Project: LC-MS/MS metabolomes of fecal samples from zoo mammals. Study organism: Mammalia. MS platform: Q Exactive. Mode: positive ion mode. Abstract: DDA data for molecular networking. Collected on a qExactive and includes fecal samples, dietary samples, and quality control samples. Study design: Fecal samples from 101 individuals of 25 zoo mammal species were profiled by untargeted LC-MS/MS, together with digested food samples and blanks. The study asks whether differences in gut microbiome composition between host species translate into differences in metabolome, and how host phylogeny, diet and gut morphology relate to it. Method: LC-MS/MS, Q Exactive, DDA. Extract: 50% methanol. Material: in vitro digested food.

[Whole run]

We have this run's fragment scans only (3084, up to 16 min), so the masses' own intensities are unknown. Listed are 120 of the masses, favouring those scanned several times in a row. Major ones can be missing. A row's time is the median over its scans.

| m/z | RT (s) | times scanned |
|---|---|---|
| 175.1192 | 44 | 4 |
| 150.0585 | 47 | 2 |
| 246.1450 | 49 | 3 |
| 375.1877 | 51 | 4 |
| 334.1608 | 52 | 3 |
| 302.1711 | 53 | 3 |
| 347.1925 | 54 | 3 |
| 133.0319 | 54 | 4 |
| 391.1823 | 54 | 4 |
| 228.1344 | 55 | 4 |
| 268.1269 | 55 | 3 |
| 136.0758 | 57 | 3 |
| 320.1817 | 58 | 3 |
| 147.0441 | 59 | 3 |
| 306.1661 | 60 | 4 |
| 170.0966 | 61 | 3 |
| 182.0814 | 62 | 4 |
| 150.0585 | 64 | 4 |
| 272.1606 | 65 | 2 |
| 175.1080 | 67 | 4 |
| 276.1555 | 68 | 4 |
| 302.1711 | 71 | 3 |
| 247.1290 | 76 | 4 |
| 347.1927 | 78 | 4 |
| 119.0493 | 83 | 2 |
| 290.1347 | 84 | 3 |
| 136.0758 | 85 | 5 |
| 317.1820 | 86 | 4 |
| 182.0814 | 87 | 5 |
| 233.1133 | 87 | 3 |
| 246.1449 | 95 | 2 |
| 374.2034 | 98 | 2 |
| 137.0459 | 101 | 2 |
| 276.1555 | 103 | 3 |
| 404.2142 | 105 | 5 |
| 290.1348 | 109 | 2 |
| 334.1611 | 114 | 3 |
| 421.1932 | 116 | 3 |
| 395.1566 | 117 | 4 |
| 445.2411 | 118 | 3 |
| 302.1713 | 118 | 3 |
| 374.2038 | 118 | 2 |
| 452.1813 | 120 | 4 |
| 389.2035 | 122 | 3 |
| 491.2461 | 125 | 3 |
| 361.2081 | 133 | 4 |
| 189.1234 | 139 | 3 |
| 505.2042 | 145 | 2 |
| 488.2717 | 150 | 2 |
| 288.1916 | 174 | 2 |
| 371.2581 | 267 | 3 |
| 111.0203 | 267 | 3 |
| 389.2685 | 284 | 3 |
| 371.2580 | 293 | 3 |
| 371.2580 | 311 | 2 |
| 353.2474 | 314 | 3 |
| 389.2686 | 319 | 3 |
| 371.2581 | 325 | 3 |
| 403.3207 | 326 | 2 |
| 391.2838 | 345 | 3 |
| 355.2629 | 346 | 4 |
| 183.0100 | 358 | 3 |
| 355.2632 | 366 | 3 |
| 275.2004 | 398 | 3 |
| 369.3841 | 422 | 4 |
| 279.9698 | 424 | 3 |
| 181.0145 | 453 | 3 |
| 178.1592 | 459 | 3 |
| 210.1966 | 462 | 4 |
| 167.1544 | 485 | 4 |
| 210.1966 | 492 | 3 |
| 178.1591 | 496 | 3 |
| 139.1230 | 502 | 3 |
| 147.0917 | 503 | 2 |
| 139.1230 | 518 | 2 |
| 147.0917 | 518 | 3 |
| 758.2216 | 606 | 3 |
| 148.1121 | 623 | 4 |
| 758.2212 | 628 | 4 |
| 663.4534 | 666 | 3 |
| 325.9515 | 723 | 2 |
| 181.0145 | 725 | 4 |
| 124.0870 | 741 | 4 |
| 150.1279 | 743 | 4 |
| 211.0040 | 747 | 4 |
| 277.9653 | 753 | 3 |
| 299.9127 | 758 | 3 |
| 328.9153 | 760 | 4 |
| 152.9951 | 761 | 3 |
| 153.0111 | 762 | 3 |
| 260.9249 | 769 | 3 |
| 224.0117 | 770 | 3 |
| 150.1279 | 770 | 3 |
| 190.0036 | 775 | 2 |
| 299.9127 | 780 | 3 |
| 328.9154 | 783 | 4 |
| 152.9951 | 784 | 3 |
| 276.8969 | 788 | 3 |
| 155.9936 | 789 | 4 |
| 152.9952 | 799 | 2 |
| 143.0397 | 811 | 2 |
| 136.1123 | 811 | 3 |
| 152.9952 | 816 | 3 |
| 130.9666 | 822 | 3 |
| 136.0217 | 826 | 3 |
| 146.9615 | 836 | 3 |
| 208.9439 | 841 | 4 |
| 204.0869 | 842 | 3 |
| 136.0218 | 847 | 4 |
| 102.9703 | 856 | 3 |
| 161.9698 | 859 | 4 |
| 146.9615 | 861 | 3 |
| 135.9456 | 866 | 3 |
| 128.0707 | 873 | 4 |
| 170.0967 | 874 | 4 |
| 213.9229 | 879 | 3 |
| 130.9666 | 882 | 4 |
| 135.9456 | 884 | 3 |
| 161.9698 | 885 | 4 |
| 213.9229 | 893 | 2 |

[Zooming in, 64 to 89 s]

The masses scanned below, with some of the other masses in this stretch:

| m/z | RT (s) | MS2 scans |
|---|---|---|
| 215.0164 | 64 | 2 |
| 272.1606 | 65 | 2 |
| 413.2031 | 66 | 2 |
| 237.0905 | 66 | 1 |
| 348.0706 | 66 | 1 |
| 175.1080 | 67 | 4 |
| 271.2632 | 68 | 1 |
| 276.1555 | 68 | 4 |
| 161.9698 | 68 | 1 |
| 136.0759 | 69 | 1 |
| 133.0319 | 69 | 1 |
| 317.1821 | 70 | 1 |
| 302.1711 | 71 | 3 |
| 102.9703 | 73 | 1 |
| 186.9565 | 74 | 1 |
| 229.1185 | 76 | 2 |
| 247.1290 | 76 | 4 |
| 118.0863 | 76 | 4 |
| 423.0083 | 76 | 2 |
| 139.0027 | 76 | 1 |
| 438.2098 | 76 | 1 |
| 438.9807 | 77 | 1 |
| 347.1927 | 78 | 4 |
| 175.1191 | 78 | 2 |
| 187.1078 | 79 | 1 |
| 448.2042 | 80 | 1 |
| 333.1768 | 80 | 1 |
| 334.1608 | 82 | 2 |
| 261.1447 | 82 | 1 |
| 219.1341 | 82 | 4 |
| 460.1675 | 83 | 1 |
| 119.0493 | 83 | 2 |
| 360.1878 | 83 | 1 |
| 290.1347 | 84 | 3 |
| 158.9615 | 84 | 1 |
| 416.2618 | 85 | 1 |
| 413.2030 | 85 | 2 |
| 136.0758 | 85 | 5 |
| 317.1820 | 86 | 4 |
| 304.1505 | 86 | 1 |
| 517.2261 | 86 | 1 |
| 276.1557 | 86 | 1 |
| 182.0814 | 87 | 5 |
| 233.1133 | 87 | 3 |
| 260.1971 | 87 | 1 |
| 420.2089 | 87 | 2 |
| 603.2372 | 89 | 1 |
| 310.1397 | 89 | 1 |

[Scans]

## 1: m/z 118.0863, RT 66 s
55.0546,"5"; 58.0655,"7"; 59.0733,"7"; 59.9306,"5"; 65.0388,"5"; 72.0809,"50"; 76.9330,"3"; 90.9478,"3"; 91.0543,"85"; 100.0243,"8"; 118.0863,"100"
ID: The ion is C5H12NO2+. This scan alone may not settle the call.

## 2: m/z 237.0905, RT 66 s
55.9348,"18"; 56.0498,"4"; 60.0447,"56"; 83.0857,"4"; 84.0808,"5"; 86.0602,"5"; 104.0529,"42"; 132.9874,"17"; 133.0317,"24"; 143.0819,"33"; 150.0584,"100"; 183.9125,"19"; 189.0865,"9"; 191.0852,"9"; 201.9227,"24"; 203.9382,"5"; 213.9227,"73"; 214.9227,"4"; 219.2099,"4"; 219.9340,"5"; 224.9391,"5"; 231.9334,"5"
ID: C8H17N2O4S+; most likely C8H16N2O4S as [M+H]+. No structure assigned. Confidence 1.00. Class: Carboxylic acids and derivatives.
Chance of each structure for C8H16N2O4S [M+H]+: Serylmethionine, CSCCC(NC(=O)C(N)CO)C(=O)O: 49% | something else: 51%
Peak formulas, by exact mass: 56.0498: C3H6N+ | 60.0447: C2H6NO+ | 83.0857: C6H11+ | 84.0808: C5H10N+ | 86.0602: C4H8NO+ | 104.0529: C4H10NS+ | 133.0317: C5H9O2S+ | 143.0819: C6H11N2O2+ loss of C2H6O2S | 150.0584: C5H12NO2S+ loss of C3H5NO2 | 189.0865: C7H13N2O4+ loss of CH4S | 191.0852: C7H15N2O2S+ loss of CH2O2

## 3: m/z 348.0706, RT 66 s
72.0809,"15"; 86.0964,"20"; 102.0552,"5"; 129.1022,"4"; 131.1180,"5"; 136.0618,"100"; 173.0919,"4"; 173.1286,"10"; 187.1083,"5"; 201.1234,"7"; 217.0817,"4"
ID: Likely adenosine 5'-monophosphate, Nc1ncnc2c1ncn2C1OC(COP(=O)(O)O)C(O)C1O or a close isomer (C10H14N5O7P, [M+H]+). Confidence 0.82. Class: Purine nucleotides.
Chance of each structure for C10H14N5O7P [M+H]+: adenosine 5'-monophosphate, Nc1ncnc2c1ncn2C1OC(COP(=O)(O)O)C(O)C1O: 25% | 2'-Adenylic acid, Nc1ncnc2c1ncn2C1OC(CO)C(O)C1OP(=O)(O)O: 10% | 3'-AMP, Nc1ncnc2c1ncn2C1OC(CO)C(OP(=O)(O)O)C1O: 4% | Alpha-adenosine monophosphate, Nc1ncnc2ncn(C3OC(COP(=O)(O)O)C(O)C3O)c12: 3% | something else: 58%
Peak formulas, by exact mass: 72.0809: C4H10N+ | 86.0964: C5H12N+ | 102.0552: C4H8NO2+ | 129.1022: C6H13N2O+ | 136.0618: C5H6N5+ | 187.1083: C8H15N2O3+

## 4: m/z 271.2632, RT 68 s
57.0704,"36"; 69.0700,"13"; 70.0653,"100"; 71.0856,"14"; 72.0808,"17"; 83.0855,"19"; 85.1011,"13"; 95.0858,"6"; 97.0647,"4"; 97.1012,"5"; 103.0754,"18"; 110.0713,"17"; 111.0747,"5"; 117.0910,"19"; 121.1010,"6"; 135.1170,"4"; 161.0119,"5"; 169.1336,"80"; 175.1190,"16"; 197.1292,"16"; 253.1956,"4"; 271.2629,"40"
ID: Low-mass fragments fit 117.0910 C6H13O2+, 103.0754 C5H11O2+, 97.1012 C7H13+, 85.1011 C6H13+, 83.0855 C6H11+, 71.0856 C5H11+, 70.0653 C4H8N+, 69.0700 C5H9+, 57.0704 C4H9+.

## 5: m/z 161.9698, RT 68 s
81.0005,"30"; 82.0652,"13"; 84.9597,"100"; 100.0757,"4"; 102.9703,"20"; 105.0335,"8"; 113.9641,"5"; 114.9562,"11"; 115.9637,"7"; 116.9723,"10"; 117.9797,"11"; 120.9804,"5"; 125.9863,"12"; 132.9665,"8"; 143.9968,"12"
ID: Reads as inorganic or metal-containing ion. Confidence 0.80.

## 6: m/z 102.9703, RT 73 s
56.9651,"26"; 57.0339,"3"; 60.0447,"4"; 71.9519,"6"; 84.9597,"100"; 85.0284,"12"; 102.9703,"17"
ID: Neutral losses: H2O to 84.9597, CH2O2 to 56.9651.

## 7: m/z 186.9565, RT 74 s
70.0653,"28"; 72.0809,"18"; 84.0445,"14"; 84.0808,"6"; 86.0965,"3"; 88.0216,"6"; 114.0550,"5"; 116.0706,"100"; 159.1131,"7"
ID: Reads as inorganic or metal-containing ion. This scan alone may not settle the call. Confidence 0.78.

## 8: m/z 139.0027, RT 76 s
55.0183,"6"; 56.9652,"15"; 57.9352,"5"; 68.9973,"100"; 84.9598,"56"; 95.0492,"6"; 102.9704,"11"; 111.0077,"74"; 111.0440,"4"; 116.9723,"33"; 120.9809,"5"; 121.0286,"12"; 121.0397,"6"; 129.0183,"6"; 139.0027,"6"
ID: Ion formula probably C6H3O4+. Confidence 0.89.
Peak formulas, by exact mass: 55.0183: C3H3O+ loss of C3O3 | 68.9973: C3HO2+ loss of C3H2O2 | 111.0077: C5H3O3+ loss of CO | 139.0027: C6H3O4+ precursor

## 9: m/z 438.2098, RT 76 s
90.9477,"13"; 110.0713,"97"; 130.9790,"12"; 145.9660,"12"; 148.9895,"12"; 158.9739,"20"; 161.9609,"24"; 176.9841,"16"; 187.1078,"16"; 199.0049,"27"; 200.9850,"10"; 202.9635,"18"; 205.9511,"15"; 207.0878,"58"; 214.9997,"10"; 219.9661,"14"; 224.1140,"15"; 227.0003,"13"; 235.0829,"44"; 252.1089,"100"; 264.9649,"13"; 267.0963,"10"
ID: Low-mass fragments fit 110.0713 C5H8N3+.

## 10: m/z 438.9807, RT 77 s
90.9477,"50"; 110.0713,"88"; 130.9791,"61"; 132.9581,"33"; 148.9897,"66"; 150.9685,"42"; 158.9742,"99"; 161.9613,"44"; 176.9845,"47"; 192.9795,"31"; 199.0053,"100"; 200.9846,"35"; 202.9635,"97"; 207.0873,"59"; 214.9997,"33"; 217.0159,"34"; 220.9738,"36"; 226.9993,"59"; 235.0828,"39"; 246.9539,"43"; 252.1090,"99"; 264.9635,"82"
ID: Reads as inorganic or metal-containing ion. This scan alone may not settle the call. Confidence 0.78.

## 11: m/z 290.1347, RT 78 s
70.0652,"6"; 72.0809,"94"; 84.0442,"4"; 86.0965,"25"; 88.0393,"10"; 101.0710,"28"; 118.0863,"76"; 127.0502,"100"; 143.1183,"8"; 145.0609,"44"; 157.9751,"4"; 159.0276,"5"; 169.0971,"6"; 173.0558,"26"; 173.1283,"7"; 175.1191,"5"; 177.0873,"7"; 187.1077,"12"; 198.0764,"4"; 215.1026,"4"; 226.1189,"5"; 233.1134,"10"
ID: C11H20N3O6+; most likely C11H19N3O6 as [M+H]+. No structure assigned. Confidence 1.00.
Chance of each structure for C11H19N3O6 [M+H]+: Gly-Asp-Val, CC(C)C(NC(=O)C(CC(=O)O)NC(=O)CN)C(=O)O: 47% | something else: 53%
Peak formulas, by exact mass: 70.0652: C4H8N+ | 72.0809: C4H10N+ | 86.0965: C5H12N+ | 88.0393: C3H6NO2+ | 101.0710: C4H9N2O+ | 118.0863: C5H12NO2+ | 127.0502: C5H7N2O2+ | 143.1183: C7H15N2O+ | 145.0609: C5H9N2O3+ | 169.0971: C8H13N2O2+ | 173.0558: C6H9N2O4+ | 173.1283: C8H17N2O2+ | 177.0873: C6H13N2O4+ | 187.1077: C8H15N2O3+ | 226.1189: C10H16N3O3+ loss of CH2O2 + H2O | 233.1134: C9H17N2O5+ loss of C2H3NO

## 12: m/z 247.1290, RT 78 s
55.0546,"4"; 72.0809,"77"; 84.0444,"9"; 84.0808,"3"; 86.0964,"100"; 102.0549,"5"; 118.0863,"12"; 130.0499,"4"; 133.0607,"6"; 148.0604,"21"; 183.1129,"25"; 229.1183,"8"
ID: Likely Val-Glu, CC(C)C(N)C(=O)NC(CCC(=O)O)C(=O)O or a close isomer (C10H18N2O5, [M+H]+). Confidence 0.72. Class: Carboxylic acids and derivatives.
Peak formulas, by exact mass: 72.0809: C4H10N+ | 84.0444: C4H6NO+ | 86.0964: C5H12N+ | 102.0549: C4H8NO2+ | 118.0863: C5H12NO2+ | 133.0607: C4H9N2O3+ | 148.0604: C5H10NO4+ loss of C5H9NO | 183.1129: C9H15N2O2+ loss of CH2O2 + H2O | 229.1183: C10H17N2O4+ loss of H2O

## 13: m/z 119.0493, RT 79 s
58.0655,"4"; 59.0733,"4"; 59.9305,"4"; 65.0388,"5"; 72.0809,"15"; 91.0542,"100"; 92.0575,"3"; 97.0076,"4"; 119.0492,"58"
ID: The ion is C8H7O+. Possibly formed in the source. Confidence 0.99.
Peak formulas, by exact mass: 65.0388: C5H5+ loss of C3H2O | 91.0542: C7H7+ loss of CO | 119.0492: C8H7O+ precursor

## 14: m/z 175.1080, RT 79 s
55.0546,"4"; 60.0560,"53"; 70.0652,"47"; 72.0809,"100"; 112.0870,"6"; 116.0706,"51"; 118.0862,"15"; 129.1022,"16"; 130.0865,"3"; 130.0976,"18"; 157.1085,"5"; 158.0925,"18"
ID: Tentatively Gly-Val, CC(C)C(NC(=O)CN)C(=O)O or a related isomer (C7H14N2O3, [M+H]+). Confidence 0.50. Class: Carboxylic acids and derivatives.
Peak formulas, by exact mass: 70.0652: C4H8N+ | 72.0809: C4H10N+ | 116.0706: C5H10NO2+ loss of C2H5NO | 118.0862: C5H12NO2+ loss of C2H3NO | 129.1022: C6H13N2O+ loss of CH2O2

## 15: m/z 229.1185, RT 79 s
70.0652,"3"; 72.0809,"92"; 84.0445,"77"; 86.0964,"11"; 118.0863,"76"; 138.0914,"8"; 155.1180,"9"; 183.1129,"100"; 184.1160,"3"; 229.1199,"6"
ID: Appears at about the same time as scan 12, and together they fit one molecule, C10H18N2O5, as [M+H]+ there and [M+H-H2O]+ here. That would make the ion C10H17N2O4+.
Chance of each structure for C10H16N2O4 [M+H]+: Pyroglutamylvaline, CC(C)C(NC(=O)C1CCC(=O)N1)C(=O)O: 29% | 3-(3,6-dioxo-5-propan-2-ylpiperazin-2-yl)propanoic acid, CC(C)C1NC(=O)C(CCC(=O)O)NC1=O: 7% | something else: 64%
Peak formulas, by exact mass: 72.0809: C4H10N+ | 84.0445: C4H6NO+ | 86.0964: C5H12N+ | 118.0863: C5H12NO2+ | 138.0914: C8H12NO+ loss of C2H5NO3 | 155.1180: C8H15N2O+ loss of C2H2O3 | 183.1129: C9H15N2O2+ loss of CH2O2 | 229.1199: C10H17N2O4+ precursor

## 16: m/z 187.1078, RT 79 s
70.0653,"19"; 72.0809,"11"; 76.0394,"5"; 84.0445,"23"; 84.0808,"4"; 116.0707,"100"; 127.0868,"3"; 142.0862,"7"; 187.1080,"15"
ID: The ion is C8H15N2O3+. Confidence 1.00. Class: Carboxylic acids and derivatives. Possibly formed in the source.
Peak formulas, by exact mass: 70.0653: C4H8N+ | 72.0809: C4H10N+ | 76.0394: C2H6NO2+ | 84.0445: C4H6NO+ | 84.0808: C5H10N+ | 116.0707: C5H10NO2+ loss of C3H5NO | 142.0862: C7H12NO2+ loss of CH3NO | 187.1080: C8H15N2O3+ precursor

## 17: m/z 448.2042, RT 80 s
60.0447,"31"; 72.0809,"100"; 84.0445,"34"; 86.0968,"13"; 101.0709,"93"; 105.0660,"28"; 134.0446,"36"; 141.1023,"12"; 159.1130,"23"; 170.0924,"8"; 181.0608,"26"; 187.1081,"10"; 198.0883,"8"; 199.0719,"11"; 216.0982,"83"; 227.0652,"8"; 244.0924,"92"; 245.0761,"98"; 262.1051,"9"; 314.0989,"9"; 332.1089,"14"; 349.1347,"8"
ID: C17H30N5O9+; most likely C17H29N5O9 as [M+H]+. No structure assigned. Confidence 1.00.
Chance of each structure for C17H29N5O9 [M+H]+: CC(C)C(N)C(=O)NC(CO)C(=O)NC(CCC(N)=O)C(=O)NC(CC(=O)O)C(=O)O (in silico): 15% | something else: 85%
Peak formulas, by exact mass: 60.0447: C2H6NO+ | 72.0809: C4H10N+ | 84.0445: C4H6NO+ | 86.0968: C5H12N+ | 101.0709: C4H9N2O+ | 105.0660: C3H9N2O2+ | 134.0446: C4H8NO4+ | 141.1023: C7H13N2O+ | 159.1130: C7H15N2O2+ | 170.0924: C7H12N3O2+ | 181.0608: C8H9N2O3+ | 187.1081: C8H15N2O3+ | 199.0719: C8H11N2O4+ | 216.0982: C8H14N3O4+ | 244.0924: C9H14N3O5+ | 245.0761: C9H13N2O6+ | 314.0989: C12H16N3O7+ | 332.1089: C12H18N3O8+ | 349.1347: C12H21N4O8+ loss of C5H9NO

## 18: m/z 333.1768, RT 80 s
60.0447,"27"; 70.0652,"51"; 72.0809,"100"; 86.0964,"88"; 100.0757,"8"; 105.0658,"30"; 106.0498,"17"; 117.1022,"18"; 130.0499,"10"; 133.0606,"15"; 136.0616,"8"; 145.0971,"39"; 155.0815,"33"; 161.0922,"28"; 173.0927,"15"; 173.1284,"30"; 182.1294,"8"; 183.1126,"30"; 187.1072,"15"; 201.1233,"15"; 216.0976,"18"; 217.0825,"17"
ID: C13H25N4O6+; most likely C13H24N4O6 as [M+H]+. No structure assigned. Confidence 0.98.
Peak formulas, by exact mass: 60.0447: C2H6NO+ | 70.0652: C4H8N+ | 72.0809: C4H10N+ | 86.0964: C5H12N+ | 100.0757: C5H10NO+ | 105.0658: C3H9N2O2+ | 106.0498: C3H8NO3+ | 117.1022: C5H13N2O+ | 130.0499: C5H8NO3+ | 133.0606: C4H9N2O3+ | 145.0971: C6H13N2O2+ | 155.0815: C7H11N2O2+ | 161.0922: C6H13N2O3+ | 173.0927: C7H13N2O3+ | 173.1284: C8H17N2O2+ | 182.1294: C9H16N3O+ | 183.1126: C9H15N2O2+ | 187.1072: C8H15N2O3+ | 201.1233: C9H17N2O3+ | 216.0976: C8H14N3O4+ | 217.0825: C8H13N2O5+

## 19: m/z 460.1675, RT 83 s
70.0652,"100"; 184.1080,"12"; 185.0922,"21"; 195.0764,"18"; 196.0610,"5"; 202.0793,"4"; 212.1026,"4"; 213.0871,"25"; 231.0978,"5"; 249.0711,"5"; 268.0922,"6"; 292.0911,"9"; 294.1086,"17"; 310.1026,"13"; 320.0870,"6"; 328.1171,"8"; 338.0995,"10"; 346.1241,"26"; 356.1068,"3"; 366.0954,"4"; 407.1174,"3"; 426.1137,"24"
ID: C17H26N5O10+; most likely C17H25N5O10 as [M+H]+. No structure assigned. Confidence 0.99. Class: Peptidomimetics.
Chance of each structure for C17H25N5O10 [M+H]+: NC(=O)CC(N)C(=O)N1CCCC1C(=O)NC(CC(=O)O)C(=O)NC(CC(=O)O)C(=O)O (in silico): 20% | something else: 80%
Peak formulas, by exact mass: 70.0652: C4H8N+ | 184.1080: C8H14N3O2+ | 185.0922: C8H13N2O3+ | 195.0764: C9H11N2O3+ | 212.1026: C9H14N3O3+ | 213.0871: C9H13N2O4+ | 231.0978: C9H15N2O5+ | 249.0711: C8H13N2O7+ | 268.0922: C11H14N3O5+ | 294.1086: C13H16N3O5+ | 310.1026: C13H16N3O6+ | 320.0870: C14H14N3O6+ | 346.1241: C13H20N3O8+

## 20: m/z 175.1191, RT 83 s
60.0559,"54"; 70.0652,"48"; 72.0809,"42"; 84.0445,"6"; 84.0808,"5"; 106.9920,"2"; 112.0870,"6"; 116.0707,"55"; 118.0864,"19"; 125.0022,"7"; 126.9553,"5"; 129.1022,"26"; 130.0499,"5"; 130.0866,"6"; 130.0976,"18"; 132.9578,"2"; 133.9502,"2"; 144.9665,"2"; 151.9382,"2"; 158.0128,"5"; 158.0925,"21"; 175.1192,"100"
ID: C6H14N4O2, [M+H]+: Arginine or an isomer (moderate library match). N=C(N)NCCCC(N)C(=O)O.
Peak formulas, by exact mass: 70.0652: C4H8N+ | 72.0809: C4H10N+ | 112.0870: C5H10N3+ loss of CH5NO2 | 116.0707: C5H10NO2+ loss of CH5N3 | 130.0976: C5H12N3O+ loss of CH3NO | 158.0925: C6H12N3O2+ loss of NH3 | 175.1192: C6H15N4O2+ precursor

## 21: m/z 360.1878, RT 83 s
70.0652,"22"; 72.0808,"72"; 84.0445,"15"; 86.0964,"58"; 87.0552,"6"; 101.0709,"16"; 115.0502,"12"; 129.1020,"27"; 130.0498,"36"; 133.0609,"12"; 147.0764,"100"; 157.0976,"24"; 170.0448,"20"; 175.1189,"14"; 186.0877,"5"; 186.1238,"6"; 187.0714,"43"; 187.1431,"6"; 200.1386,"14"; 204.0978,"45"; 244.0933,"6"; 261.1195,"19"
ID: C14H26N5O6+; most likely C14H25N5O6 as [M+H]+. No structure assigned. Confidence 1.00. Class: Polypeptides.
Chance of each structure for C14H25N5O6 [M+H]+: CC(C)C(N)C(=O)NCC(=O)NCC(=O)NC(CCC(N)=O)C(=O)O (in silico): 19% | something else: 81%
Peak formulas, by exact mass: 70.0652: C4H8N+ | 72.0808: C4H10N+ | 84.0445: C4H6NO+ | 86.0964: C5H12N+ | 87.0552: C3H7N2O+ | 101.0709: C4H9N2O+ | 115.0502: C4H7N2O2+ | 129.1020: C6H13N2O+ | 130.0498: C5H8NO3+ | 133.0609: C4H9N2O3+ | 147.0764: C5H11N2O3+ | 157.0976: C7H13N2O2+ | 170.0448: C7H8NO4+ | 175.1189: C6H15N4O2+ | 186.0877: C7H12N3O3+ | 186.1238: C8H16N3O2+ | 187.0714: C7H11N2O4+ | 200.1386: C9H18N3O2+ | 204.0978: C7H14N3O4+ | 244.0933: C9H14N3O5+ | 261.1195: C9H17N4O5+ loss of C5H9NO

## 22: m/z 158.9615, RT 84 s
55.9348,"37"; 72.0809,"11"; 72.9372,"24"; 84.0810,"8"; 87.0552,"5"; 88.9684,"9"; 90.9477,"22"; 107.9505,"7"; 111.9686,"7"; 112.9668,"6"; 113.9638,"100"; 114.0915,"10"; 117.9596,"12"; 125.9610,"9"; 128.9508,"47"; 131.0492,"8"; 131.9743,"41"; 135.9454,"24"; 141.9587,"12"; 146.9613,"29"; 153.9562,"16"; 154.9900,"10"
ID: Reads as salt cluster ion. Confidence 0.80.

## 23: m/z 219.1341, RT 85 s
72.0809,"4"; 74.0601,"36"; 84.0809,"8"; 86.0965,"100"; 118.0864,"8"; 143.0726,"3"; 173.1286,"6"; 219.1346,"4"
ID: Level 3: related to the [M+H]+ ion of Thr-Ile, CCC(C)C(NC(=O)C(N)C(C)O)C(=O)O, with -CH2 (-14.0157 Da). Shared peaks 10, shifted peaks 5. Ion C9H19N2O4+, neutral C9H18N2O4. Likely change: one CH2 fewer (demethylated form or lower homolog). The scaffold is a hypothesis.
Peak formulas, by exact mass: 72.0809: C4H10N+ | 74.0601: C3H8NO+ | 84.0809: C5H10N+ | 86.0965: C5H12N+ | 118.0864: C5H12NO2+ | 173.1286: C8H17N2O2+ loss of CH2O2 | 219.1346: C9H19N2O4+ precursor

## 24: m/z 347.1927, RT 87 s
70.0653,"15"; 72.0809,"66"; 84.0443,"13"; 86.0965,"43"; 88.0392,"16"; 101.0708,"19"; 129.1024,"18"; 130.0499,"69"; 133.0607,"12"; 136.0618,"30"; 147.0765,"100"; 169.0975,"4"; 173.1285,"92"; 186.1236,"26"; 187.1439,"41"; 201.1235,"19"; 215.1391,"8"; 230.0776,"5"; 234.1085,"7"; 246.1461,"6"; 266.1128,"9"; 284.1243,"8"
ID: C14H27N4O6+; most likely C14H26N4O6 as [M+H]+. No structure assigned. Confidence 0.97.
Peak formulas, by exact mass: 70.0653: C4H8N+ | 72.0809: C4H10N+ | 84.0443: C4H6NO+ | 86.0965: C5H12N+ | 88.0392: C3H6NO2+ | 101.0708: C4H9N2O+ | 129.1024: C6H13N2O+ | 130.0499: C5H8NO3+ | 133.0607: C4H9N2O3+ | 147.0765: C5H11N2O3+ | 169.0975: C8H13N2O2+ | 173.1285: C8H17N2O2+ | 186.1236: C8H16N3O2+ | 187.1439: C9H19N2O2+ | 201.1235: C9H17N2O3+ | 215.1391: C10H19N2O3+ | 230.0776: C8H12N3O5+ | 234.1085: C8H16N3O5+ | 266.1128: C12H16N3O4+ | 284.1243: C12H18N3O5+

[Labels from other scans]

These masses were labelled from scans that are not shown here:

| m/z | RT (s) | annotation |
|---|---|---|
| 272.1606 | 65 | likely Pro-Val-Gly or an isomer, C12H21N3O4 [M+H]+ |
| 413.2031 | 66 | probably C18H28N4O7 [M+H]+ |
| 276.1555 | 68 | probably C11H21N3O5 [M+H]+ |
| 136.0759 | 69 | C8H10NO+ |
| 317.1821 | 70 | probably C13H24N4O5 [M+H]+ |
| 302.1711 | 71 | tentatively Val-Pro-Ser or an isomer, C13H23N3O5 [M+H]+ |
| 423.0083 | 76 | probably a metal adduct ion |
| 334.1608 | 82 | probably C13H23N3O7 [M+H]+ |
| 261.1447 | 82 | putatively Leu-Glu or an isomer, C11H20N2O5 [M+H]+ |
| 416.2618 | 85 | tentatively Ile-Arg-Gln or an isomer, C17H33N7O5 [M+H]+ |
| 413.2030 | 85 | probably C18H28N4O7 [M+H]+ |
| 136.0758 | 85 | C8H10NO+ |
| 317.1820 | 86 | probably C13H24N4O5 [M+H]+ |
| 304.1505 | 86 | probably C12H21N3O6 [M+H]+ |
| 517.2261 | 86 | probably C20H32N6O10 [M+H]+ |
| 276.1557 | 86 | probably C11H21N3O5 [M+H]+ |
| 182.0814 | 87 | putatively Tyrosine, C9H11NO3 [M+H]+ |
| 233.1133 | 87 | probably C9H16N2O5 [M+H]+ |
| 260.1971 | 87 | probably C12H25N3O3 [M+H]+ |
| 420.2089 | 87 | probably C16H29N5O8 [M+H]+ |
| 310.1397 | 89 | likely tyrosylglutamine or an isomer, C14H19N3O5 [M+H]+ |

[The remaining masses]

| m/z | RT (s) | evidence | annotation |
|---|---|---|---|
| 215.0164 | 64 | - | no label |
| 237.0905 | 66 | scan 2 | probably C8H16N2O4S [M+H]+ |
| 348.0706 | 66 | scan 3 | likely adenosine 5'-monophosphate or an isomer, C10H14N5O7P [M+H]+ |
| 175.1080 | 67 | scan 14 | tentatively Gly-Val or an isomer, C7H14N2O3 [M+H]+ |
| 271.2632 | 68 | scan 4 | no label |
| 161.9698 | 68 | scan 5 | probably an inorganic or metal-containing ion |
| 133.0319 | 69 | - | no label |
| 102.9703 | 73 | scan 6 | no label |
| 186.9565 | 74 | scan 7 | probably an inorganic or metal-containing ion |
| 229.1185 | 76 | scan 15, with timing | probably [M+H-H2O]+ of the molecule that gives 247.1290 (likely Val-Glu or an isomer) |
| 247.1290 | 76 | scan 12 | likely Val-Glu or an isomer, C10H18N2O5 [M+H]+ |
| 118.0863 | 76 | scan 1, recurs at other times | probably C5H12NO2+ (perhaps background, or a peak's tail) |
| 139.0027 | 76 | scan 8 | tentatively C6H3O4+ |
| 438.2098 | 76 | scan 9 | no label |
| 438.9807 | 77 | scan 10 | probably an inorganic or metal-containing ion |
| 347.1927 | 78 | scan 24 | probably C14H26N4O6 [M+H]+ |
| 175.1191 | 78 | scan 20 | tentatively Arginine or an isomer, C6H14N4O2 [M+H]+ |
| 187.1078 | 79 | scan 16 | C8H15N2O3+ |
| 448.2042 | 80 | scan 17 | probably C17H29N5O9 [M+H]+ |
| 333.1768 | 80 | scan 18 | probably C13H24N4O6 [M+H]+ |
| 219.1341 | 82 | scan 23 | probably C9H18N2O4 [M+H]+ |
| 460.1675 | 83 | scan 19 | probably C17H25N5O10 [M+H]+ |
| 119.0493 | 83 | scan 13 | C8H7O+ |
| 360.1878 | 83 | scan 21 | probably C14H25N5O6 [M+H]+ |
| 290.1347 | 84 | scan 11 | probably C11H19N3O6 [M+H]+ |
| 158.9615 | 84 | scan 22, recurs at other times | probably a salt cluster ion (perhaps background, or a peak's tail) |
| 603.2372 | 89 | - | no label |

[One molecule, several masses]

- At 76 s, 2 masses probably come from one molecule, likely Val-Glu or an isomer (C10H18N2O5): 247.1290 [M+H]+ and 229.1185 [M+H-H2O]+.